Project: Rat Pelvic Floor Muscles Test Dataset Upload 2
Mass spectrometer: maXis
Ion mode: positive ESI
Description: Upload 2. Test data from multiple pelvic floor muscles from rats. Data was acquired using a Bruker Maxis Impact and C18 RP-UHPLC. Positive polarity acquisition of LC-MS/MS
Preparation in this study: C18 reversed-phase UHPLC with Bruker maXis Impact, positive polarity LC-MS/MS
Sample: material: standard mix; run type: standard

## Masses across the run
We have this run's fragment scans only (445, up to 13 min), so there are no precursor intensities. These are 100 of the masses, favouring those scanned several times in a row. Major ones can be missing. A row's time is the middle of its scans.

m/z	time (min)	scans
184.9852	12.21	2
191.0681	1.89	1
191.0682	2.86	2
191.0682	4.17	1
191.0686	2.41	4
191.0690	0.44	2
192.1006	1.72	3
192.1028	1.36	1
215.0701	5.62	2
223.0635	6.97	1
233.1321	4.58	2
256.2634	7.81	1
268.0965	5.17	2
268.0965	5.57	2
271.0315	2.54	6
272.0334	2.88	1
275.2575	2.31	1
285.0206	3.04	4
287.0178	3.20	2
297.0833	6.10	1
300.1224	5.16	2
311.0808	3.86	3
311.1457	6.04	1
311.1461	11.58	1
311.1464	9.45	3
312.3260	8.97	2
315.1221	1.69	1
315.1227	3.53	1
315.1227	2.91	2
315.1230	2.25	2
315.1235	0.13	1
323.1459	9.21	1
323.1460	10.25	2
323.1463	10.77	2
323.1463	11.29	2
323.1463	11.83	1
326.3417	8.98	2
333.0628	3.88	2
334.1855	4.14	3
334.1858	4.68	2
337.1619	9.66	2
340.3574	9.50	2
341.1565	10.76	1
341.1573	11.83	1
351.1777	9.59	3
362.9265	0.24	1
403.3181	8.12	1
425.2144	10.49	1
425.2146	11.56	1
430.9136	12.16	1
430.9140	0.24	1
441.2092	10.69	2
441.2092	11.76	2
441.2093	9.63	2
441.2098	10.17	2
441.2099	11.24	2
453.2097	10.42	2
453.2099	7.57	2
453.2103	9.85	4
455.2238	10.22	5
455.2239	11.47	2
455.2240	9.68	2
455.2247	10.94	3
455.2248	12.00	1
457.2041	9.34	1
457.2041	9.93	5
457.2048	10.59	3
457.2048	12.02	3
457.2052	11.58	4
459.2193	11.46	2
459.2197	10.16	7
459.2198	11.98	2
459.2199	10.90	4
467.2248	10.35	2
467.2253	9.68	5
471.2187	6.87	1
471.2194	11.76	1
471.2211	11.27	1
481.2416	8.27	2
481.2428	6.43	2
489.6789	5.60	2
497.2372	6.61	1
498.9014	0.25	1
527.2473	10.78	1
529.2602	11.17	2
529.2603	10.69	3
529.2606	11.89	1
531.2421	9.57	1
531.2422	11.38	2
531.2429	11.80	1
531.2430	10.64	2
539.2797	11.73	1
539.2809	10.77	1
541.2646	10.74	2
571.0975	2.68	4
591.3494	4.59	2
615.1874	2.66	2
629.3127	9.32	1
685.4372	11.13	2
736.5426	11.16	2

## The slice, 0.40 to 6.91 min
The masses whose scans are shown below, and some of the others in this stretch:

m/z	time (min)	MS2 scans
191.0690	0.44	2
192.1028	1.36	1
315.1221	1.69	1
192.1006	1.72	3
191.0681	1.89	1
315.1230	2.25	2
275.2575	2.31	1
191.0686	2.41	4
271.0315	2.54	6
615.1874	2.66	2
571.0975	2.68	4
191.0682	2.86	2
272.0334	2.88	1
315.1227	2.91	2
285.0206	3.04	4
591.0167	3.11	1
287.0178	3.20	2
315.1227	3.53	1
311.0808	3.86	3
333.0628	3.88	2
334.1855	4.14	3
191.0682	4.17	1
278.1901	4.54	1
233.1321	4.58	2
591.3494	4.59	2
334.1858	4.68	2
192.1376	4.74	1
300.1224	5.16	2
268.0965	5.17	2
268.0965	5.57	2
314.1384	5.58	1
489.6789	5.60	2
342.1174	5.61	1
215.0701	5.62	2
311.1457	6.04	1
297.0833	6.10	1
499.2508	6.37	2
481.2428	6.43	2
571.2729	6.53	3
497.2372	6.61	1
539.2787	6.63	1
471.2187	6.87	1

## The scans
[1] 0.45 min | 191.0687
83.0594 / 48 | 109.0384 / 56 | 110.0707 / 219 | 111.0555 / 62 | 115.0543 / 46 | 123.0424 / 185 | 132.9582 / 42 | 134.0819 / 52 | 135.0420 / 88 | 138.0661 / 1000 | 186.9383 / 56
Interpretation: By mass alone: 138.0661 C6H8N3O+, 111.0555 C5H7N2O+, 110.0707 C5H8N3+. Often a marker: 110.0707 (histidine immonium); isomers are possible.

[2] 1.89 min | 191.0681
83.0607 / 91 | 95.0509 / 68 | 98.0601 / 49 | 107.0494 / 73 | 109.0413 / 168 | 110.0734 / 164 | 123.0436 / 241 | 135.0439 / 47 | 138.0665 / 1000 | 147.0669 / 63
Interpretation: By mass alone: 147.0669 C7H7N4+, 138.0665 C6H8N3O+, 107.0494 C7H7O+, 83.0607 C4H7N2+.

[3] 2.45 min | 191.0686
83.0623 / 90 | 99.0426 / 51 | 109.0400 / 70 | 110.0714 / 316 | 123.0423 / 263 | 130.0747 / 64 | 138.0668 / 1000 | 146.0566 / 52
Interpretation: By mass alone: 110.0714 C5H8N3+. Often a marker: 110.0714 (histidine immonium); isomers are possible.

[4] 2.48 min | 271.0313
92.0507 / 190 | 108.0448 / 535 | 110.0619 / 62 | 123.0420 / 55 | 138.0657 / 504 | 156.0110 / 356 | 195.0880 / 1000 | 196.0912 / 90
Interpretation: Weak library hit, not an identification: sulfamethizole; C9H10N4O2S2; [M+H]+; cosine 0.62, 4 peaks. Tentative formulas, best first: C9H11N4O2S2+, score 0.74. The first would be C9H10N4O2S2 as [M+H]+. If C9H11N4O2S2+: assigned ions: 156.0110 C6H6NO2S+, 138.0657 C6H8N3O+, 108.0448 C6H6NO+.

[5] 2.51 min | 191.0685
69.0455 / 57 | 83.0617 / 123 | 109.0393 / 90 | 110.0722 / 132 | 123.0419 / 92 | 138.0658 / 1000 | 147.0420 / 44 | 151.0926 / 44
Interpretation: By mass alone: 138.0658 C6H8N3O+.

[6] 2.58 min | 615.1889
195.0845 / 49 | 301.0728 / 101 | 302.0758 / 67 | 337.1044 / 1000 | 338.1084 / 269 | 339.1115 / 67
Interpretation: No confident match or formula.

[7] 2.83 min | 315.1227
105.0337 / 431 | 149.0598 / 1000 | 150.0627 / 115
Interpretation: Likely Diethylene glycol dibenzoate, O=C(OCCOCCOC(=O)c1ccccc1)c1ccccc1 (C18H18O5, [M+H]+).
Annotated peaks:
  105.0337 C7H5O+ benzoyl
  149.0598 C9H9O2+
Structure candidates for C18H18O5 [M+H]+, most likely first:
  Diethylene glycol dibenzoate, O=C(OCCOCCOC(=O)c1ccccc1)c1ccccc1 (72%)
  other (28%)

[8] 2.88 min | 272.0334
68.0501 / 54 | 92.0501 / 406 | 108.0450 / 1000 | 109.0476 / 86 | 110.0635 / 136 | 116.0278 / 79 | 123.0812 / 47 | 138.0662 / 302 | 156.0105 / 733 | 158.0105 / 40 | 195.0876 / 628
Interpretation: By mass alone: 138.0662 C6H8N3O+, 108.0450 C6H6NO+, 92.0501 C6H6N+, 68.0501 C4H6N+.

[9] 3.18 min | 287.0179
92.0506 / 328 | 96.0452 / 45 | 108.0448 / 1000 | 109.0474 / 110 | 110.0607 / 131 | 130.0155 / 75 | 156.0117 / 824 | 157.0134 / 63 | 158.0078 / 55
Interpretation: Tentatively Sulfachloropyridazine, Nc1ccc(S(=O)(=O)Nc2ccc(Cl)nn2)cc1 (C10H9ClN4O2S, [M+H]+). The selected precursor is its M+2 isotope peak.

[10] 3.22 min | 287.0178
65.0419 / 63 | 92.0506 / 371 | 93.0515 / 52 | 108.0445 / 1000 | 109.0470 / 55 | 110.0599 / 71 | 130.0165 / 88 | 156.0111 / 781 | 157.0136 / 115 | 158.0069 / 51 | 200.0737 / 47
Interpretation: By mass alone: 110.0599 C6H8NO+, 108.0445 C6H6NO+.

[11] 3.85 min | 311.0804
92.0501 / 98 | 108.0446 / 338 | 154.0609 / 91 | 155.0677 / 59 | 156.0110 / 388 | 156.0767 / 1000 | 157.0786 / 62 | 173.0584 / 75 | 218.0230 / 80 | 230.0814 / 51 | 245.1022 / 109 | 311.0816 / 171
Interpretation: Likely Sulfadimethoxine, COc1cc(NS(=O)(=O)c2ccc(N)cc2)nc(OC)n1 (C12H14N4O4S, [M+H]+).
Annotated peaks:
  92.0501 C6H6N+
  108.0446 C6H6NO+
  154.0609 C6H8N3O2+
  156.0110 C6H6NO2S+
  156.0767 C6H10N3O2+
  218.0230 C6H8N3O4S+
  311.0816 C12H15N4O4S+ precursor
Structure candidates for C12H14N4O4S [M+H]+, most likely first:
  Sulfadimethoxine, COc1cc(NS(=O)(=O)c2ccc(N)cc2)nc(OC)n1 (79%)
  sulphamoprine, COc1cc(OC)nc(NS(=O)(=O)c2ccc(N)cc2)n1 (9%)
  Sulfadoxine, COc1ncnc(NS(=O)(=O)c2ccc(N)cc2)c1OC (5%)
  other (7%)

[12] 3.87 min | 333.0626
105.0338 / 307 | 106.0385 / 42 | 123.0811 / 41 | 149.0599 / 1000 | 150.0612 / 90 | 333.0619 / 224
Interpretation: Elutes with scan 11, and together they fit one molecule, C12H14N4O4S, as [M+H]+ there and [M+Na]+ here. Likely Sulfadimethoxine, COc1cc(NS(=O)(=O)c2ccc(N)cc2)nc(OC)n1 (C12H14N4O4S, [M+Na]+). Another ion of the same compound would help confirm this.
Annotated peaks:
  105.0338 C7H5O+
  123.0811 C8H11O+
  149.0599 C9H9O2+
  333.0619 C12H14N4NaO4S+ precursor

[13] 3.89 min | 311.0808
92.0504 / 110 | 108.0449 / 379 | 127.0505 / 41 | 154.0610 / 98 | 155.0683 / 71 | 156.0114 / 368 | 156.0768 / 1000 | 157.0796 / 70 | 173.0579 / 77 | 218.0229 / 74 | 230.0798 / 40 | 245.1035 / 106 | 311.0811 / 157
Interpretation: Likely Sulfadimethoxine, COc1cc(NS(=O)(=O)c2ccc(N)cc2)nc(OC)n1 (C12H14N4O4S, [M+H]+).
Annotated peaks:
  92.0504 C6H6N+
  108.0449 C6H6NO+
  127.0505 C5H7N2O2+
  154.0610 C6H8N3O2+
  156.0114 C6H6NO2S+
  156.0768 C6H10N3O2+
  218.0229 C6H8N3O4S+
  245.1035 C12H13N4O2+
  311.0811 C12H15N4O4S+ precursor
Structure candidates for C12H14N4O4S [M+H]+, most likely first:
  Sulfadimethoxine, COc1cc(NS(=O)(=O)c2ccc(N)cc2)nc(OC)n1 (79%)
  sulphamoprine, COc1cc(OC)nc(NS(=O)(=O)c2ccc(N)cc2)n1 (9%)
  Sulfadoxine, COc1ncnc(NS(=O)(=O)c2ccc(N)cc2)c1OC (5%)
  other (7%)

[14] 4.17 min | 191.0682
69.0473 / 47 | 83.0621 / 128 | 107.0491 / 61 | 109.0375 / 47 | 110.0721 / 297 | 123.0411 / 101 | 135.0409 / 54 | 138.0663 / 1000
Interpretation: By mass alone: 138.0663 C6H8N3O+, 107.0491 C7H7O+.

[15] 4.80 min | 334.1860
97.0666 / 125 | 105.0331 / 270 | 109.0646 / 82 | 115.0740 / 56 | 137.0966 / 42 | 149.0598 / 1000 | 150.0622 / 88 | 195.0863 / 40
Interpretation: Tentative formulas, best first: C15H28NO7+, score 0.76. If C15H28NO7+: peaks explained: 149.0598 C9H9O2+, 137.0966 C9H13O+, 109.0646 C7H9O+, 105.0331 C7H5O+.

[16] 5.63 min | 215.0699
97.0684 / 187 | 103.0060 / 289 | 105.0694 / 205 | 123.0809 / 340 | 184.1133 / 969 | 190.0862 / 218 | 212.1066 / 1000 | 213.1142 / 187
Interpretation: By mass alone: 123.0809 C8H11O+, 105.0694 C8H9+.

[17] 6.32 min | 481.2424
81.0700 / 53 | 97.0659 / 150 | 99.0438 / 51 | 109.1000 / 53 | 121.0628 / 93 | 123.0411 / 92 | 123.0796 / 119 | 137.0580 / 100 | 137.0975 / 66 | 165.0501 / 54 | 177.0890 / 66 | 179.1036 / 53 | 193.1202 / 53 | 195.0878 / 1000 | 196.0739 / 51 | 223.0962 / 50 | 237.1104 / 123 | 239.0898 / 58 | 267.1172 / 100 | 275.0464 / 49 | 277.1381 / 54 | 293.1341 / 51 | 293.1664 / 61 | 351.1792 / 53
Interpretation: By mass alone: 99.0438 C5H7O2+, 81.0700 C6H9+.

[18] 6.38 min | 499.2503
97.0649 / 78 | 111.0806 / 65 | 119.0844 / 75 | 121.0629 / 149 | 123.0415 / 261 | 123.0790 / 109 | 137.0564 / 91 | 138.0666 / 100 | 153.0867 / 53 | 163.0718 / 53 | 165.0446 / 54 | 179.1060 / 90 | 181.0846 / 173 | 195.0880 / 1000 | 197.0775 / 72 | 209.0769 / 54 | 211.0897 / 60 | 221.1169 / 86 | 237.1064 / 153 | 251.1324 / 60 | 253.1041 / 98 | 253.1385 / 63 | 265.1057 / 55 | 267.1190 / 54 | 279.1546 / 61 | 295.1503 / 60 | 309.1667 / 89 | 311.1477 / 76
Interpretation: By mass alone: 138.0666 C6H8N3O+, 111.0806 C7H11O+, 97.0649 C6H9O+.

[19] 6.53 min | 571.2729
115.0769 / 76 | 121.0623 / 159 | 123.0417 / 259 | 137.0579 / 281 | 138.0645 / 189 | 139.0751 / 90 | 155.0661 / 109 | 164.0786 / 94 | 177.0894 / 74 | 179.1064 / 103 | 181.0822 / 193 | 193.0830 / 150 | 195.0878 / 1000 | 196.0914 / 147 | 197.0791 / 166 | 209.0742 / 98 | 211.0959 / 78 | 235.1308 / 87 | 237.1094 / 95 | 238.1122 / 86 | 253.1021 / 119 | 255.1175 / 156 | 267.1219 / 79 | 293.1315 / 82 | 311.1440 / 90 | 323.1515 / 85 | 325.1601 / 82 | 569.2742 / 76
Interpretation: No annotation.

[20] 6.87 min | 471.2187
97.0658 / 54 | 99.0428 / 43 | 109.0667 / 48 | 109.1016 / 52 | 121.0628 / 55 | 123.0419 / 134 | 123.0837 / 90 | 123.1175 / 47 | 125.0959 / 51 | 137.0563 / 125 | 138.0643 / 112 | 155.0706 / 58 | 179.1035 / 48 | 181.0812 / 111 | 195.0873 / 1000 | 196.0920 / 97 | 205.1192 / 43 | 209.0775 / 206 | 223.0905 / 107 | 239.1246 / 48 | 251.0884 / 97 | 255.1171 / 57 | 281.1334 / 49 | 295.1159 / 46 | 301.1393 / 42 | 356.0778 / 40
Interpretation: By mass alone: 155.0706 C8H11O3+, 125.0959 C8H13O+, 109.1016 C8H13+.

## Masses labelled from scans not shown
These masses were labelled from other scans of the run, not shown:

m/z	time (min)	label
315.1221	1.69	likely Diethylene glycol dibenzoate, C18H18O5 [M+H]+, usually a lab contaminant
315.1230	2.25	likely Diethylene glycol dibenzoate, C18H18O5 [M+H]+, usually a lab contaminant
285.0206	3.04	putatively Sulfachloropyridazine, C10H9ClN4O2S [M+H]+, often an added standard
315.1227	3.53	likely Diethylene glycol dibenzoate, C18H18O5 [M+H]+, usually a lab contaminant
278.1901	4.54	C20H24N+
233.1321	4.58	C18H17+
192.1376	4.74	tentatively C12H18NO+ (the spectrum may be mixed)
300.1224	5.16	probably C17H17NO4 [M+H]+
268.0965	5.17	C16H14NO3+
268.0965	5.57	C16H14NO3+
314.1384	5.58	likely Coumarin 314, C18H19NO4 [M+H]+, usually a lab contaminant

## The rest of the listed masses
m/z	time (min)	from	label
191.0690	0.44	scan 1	unknown
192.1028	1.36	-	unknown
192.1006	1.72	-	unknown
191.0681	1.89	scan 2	unknown
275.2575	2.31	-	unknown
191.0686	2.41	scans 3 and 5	unknown
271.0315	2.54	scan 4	unknown
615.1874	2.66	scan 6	unknown
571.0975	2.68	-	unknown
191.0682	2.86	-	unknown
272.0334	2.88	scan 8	unknown
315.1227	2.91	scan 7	likely Diethylene glycol dibenzoate, C18H18O5 [M+H]+, usually a lab contaminant
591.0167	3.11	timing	probably [2M+Na]+ of the molecule that gives 285.0206 (putatively Sulfachloropyridazine), often an added standard
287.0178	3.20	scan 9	perhaps an isotope peak of C10H10ClN4O2S+
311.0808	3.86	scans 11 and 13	likely Sulfadimethoxine, C12H14N4O4S [M+H]+, often an added standard
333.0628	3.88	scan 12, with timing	probably [M+Na]+ of the molecule that gives 311.0808 (likely Sulfadimethoxine), often an added standard
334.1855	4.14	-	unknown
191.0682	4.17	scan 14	unknown
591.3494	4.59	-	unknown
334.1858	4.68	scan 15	unknown
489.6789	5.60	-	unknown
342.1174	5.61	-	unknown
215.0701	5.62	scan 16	unknown
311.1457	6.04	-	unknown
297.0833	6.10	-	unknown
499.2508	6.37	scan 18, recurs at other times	unknown (perhaps background, or a peak's tail)
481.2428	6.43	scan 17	unknown
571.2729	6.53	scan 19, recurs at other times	unknown (perhaps background, or a peak's tail)
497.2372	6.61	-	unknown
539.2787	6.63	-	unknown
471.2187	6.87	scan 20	unknown

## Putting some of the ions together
- At 3.04 min, 2 masses probably come from one molecule, putatively Sulfachloropyridazine (C10H9ClN4O2S), often an added standard: 285.0206 [M+H]+ and 591.0167 [2M+Na]+.
- At 3.86 min, 2 masses probably come from one molecule, likely Sulfadimethoxine (C12H14N4O4S), often an added standard: 311.0808 [M+H]+ and 333.0628 [M+Na]+.